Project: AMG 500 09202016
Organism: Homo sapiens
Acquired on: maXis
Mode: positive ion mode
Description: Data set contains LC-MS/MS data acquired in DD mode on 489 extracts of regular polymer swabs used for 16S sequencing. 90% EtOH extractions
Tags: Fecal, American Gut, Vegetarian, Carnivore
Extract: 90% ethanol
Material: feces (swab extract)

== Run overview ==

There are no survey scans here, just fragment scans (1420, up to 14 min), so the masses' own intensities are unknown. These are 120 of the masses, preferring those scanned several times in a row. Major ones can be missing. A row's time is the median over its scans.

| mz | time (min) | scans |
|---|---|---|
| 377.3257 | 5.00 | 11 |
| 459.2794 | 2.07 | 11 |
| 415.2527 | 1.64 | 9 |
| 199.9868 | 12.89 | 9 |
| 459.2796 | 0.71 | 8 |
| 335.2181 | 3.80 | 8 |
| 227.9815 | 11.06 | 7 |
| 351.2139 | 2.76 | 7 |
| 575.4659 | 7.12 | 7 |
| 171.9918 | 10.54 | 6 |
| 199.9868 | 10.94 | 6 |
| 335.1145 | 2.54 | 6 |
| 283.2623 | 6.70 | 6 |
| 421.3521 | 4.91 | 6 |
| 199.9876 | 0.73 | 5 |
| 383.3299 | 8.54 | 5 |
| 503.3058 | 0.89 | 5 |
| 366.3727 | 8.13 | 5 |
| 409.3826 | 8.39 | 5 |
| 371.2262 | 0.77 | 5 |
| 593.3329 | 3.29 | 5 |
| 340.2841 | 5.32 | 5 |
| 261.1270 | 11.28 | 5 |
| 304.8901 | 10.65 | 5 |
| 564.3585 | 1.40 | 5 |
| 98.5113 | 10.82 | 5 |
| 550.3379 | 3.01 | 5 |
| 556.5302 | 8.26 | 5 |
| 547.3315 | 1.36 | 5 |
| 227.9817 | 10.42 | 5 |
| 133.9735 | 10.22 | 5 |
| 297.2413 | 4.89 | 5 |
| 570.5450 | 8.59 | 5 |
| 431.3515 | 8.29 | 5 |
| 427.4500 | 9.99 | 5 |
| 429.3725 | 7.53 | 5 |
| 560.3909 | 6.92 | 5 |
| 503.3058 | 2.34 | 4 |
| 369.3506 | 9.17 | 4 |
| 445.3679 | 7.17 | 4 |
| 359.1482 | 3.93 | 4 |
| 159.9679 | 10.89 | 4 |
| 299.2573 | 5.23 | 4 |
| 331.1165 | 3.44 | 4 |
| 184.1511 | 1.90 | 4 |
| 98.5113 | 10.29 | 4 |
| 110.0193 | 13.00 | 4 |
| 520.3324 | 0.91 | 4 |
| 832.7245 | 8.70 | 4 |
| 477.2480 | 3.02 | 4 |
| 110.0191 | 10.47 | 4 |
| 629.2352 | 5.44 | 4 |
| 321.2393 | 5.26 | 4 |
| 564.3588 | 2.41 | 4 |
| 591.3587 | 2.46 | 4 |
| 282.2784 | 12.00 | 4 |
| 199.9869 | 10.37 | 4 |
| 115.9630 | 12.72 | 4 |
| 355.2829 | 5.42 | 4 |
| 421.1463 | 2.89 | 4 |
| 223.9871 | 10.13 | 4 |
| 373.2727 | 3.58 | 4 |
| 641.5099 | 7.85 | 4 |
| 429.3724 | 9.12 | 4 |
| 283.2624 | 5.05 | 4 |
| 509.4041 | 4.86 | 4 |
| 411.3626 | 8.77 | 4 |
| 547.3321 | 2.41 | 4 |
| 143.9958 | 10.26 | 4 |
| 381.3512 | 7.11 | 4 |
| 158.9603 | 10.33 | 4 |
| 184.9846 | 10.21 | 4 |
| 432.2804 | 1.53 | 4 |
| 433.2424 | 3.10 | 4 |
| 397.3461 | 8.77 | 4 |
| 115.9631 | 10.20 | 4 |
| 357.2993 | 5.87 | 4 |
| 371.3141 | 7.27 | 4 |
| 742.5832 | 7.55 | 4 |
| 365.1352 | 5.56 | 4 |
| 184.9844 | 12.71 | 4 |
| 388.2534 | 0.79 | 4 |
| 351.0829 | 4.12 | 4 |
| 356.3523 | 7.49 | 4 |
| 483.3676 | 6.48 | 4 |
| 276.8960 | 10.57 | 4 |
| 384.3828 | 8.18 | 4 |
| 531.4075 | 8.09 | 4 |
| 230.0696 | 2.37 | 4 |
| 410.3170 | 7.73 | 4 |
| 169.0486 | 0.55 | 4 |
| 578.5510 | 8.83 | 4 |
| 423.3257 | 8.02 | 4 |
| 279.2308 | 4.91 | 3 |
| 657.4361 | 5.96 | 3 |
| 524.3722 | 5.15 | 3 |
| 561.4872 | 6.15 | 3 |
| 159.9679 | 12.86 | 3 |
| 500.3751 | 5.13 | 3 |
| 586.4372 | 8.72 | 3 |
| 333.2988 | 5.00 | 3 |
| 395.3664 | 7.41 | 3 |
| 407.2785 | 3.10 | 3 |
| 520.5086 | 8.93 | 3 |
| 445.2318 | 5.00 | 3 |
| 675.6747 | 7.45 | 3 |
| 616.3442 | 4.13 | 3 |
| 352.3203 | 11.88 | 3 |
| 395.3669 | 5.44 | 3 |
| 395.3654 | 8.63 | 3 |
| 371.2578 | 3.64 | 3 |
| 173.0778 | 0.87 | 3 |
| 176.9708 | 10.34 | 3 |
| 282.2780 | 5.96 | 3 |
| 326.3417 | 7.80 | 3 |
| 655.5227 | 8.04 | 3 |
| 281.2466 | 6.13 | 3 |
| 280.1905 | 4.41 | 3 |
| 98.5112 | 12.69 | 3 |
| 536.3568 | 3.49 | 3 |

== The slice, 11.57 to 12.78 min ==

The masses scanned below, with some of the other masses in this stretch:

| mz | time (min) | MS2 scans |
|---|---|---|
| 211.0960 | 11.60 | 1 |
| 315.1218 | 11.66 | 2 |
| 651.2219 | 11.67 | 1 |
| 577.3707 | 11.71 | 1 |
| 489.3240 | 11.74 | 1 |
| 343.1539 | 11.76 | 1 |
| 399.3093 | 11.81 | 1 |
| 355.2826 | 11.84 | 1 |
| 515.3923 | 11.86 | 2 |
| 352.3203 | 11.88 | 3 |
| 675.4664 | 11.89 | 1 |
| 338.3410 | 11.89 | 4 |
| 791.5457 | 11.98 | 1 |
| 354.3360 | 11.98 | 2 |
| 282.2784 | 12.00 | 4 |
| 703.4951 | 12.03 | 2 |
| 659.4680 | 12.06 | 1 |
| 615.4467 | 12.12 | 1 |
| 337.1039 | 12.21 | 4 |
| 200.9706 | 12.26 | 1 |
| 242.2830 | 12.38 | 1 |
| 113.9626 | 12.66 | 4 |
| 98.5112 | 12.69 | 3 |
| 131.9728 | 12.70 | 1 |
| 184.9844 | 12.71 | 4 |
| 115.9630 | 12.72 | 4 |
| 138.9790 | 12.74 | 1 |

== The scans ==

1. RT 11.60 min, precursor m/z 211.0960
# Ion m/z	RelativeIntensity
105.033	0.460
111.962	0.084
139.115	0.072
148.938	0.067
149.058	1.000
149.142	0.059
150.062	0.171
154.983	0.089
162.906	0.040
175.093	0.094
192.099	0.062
Tentatively 2-(2-Hydroxyethoxy)ethyl benzoate, O=C(OCCOCCO)c1ccccc1 (C11H14O4, [M+H]+). This spectrum alone may not be enough to confirm it. Estimated probability 0.54.
Ranked candidates for C11H14O4 [M+H]+:
  0.54 2-(2-Hydroxyethoxy)ethyl benzoate, O=C(OCCOCCO)c1ccccc1
  0.46 none of these
Assigned peaks:
  105.033 C7H5O+
  149.058 C9H9O2+

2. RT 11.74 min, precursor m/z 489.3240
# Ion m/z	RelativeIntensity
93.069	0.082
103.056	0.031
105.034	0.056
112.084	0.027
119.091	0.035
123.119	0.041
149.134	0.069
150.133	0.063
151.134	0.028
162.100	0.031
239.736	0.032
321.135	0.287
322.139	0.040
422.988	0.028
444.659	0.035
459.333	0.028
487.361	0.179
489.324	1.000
Small ions: 93.069 C7H9+. Formula: undetermined. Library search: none.

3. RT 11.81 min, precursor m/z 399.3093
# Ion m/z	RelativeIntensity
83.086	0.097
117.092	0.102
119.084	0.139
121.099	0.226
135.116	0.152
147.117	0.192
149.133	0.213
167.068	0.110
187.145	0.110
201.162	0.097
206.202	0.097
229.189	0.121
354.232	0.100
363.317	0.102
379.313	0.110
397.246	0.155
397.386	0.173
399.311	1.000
Small ions: 147.117 C11H15+, 135.116 C10H15+, 119.084 C9H11+, 83.086 C6H11+. Formula: undetermined. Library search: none.

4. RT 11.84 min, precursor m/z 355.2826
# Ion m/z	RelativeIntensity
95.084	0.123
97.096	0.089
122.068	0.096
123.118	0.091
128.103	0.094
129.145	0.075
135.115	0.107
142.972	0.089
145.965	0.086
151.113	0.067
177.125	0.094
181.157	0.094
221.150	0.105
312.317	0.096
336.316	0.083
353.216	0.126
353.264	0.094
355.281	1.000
Ion formula probably C21H39O4+.

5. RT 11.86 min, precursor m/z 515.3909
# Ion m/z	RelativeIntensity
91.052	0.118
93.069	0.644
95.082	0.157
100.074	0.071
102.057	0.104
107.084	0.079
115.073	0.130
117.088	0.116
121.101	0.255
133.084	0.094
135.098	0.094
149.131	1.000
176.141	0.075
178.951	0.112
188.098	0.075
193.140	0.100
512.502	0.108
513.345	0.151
Small ions: 149.131 C11H17+, 121.101 C9H13+, 107.084 C8H11+, 93.069 C7H9+. Formula: undetermined. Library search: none.

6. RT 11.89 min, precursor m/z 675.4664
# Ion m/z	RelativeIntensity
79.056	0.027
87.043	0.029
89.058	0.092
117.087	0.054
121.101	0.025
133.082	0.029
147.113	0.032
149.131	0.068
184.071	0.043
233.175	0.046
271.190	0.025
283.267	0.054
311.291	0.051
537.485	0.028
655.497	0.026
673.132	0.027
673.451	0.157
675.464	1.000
Ion formula probably C36H67O11+.

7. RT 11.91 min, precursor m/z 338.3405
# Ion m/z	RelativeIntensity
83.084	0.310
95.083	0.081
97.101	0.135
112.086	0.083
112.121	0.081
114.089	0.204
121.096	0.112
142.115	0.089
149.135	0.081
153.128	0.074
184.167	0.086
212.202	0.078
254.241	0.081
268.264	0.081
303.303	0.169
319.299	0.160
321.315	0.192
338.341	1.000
Ion formula C22H44NO+; adduct and structure open. This scan alone may not settle the call.

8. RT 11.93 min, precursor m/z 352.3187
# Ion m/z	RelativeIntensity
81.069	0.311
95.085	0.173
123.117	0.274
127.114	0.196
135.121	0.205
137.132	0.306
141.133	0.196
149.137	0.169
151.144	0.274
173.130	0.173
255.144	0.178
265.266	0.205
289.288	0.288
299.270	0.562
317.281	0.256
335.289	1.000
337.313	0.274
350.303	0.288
Ion formula probably C22H42NO2+.

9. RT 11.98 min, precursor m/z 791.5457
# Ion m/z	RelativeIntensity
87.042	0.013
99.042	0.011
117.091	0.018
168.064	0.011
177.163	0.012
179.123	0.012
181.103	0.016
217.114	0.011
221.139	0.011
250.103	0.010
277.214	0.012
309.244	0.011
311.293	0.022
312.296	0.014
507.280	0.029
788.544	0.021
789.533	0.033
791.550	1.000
Formula: undetermined. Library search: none.

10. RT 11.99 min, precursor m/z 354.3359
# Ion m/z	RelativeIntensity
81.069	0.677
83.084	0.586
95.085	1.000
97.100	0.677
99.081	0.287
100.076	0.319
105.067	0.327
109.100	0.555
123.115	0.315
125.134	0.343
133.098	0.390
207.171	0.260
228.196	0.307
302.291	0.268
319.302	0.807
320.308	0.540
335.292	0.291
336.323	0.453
Ion formula C22H44NO2+; adduct and structure open.

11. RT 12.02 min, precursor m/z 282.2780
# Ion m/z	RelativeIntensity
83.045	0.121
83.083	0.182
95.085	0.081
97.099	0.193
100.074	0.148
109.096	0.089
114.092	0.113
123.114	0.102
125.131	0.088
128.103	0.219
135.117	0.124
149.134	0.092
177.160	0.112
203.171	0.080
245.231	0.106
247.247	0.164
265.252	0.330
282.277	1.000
Ion formula C18H36NO+; adduct and structure open. This scan alone may not settle the call.

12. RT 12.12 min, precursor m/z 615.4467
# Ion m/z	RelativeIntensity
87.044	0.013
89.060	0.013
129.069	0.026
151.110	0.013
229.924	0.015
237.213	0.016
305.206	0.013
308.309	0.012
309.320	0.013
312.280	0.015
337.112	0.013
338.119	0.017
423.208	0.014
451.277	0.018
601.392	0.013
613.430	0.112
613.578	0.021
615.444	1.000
Small ions: 129.069 C10H9+, 89.060 C4H9O2+. Formula: undetermined. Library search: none.

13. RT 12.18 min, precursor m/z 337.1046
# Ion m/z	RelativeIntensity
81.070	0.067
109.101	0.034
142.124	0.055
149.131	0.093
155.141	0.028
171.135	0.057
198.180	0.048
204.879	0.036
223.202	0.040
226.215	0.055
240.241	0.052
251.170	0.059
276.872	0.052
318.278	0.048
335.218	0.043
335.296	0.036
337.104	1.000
Ion formula probably C18H18NaO5+. This spectrum alone may not be enough to confirm it.

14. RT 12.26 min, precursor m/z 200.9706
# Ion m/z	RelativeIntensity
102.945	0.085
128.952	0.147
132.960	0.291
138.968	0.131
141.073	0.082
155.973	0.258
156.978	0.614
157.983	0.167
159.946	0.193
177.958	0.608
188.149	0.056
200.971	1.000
Reads as inorganic or metal-containing ion. Estimated probability 0.80.

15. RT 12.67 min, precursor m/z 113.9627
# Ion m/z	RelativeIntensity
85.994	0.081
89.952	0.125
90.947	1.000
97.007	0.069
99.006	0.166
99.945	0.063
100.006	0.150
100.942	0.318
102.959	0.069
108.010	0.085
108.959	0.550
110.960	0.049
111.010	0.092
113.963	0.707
Reads as inorganic or metal-containing ion. Estimated probability 0.80.

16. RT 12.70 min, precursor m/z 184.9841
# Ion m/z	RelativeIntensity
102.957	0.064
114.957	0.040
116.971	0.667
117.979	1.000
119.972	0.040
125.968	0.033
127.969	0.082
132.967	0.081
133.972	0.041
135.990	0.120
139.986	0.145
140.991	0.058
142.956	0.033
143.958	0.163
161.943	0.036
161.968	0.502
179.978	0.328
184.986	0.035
Reads as inorganic or metal-containing ion. Estimated probability 0.80.

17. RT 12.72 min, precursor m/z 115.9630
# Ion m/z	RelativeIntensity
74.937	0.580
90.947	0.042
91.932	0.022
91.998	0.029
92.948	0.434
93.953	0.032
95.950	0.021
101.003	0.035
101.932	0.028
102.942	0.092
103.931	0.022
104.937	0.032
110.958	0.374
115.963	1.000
Reads as inorganic or metal-containing ion. Estimated probability 0.80.

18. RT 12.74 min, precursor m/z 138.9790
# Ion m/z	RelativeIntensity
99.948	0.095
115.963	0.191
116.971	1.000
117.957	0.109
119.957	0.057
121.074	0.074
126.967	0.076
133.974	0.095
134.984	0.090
Reads as inorganic or metal-containing ion. Estimated probability 0.80.

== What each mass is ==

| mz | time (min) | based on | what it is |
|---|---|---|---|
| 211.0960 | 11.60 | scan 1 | tentatively 2-(2-Hydroxyethoxy)ethyl benzoate, C11H14O4 [M+H]+, usually a lab contaminant |
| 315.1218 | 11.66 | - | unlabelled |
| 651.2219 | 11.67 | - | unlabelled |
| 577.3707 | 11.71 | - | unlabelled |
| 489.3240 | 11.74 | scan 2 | unlabelled |
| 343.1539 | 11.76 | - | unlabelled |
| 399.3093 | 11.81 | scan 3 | unlabelled |
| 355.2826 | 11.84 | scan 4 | tentatively C21H39O4+ |
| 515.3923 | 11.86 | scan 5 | unlabelled |
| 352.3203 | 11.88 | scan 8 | tentatively C22H42NO2+ |
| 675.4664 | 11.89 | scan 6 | tentatively C36H67O11+ |
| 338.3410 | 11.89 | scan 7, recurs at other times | probably C22H44NO+ (perhaps background, or a peak's tail) |
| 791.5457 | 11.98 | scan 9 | unlabelled |
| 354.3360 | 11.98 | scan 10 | probably C22H44NO2+ |
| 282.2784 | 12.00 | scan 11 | probably C18H36NO+ |
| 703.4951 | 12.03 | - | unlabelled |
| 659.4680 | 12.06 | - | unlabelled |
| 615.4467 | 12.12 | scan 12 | unlabelled |
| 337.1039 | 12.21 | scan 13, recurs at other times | tentatively C18H18NaO5+ (perhaps background, or a peak's tail) |
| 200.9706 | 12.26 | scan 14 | probably an inorganic or metal-containing ion |
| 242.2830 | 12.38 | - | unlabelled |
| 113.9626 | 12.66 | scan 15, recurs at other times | probably an inorganic or metal-containing ion (perhaps background, or a peak's tail) |
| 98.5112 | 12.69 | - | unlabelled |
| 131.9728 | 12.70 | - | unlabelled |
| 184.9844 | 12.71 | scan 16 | probably an inorganic or metal-containing ion |
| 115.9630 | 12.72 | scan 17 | probably an inorganic or metal-containing ion |
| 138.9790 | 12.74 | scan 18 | probably an inorganic or metal-containing ion |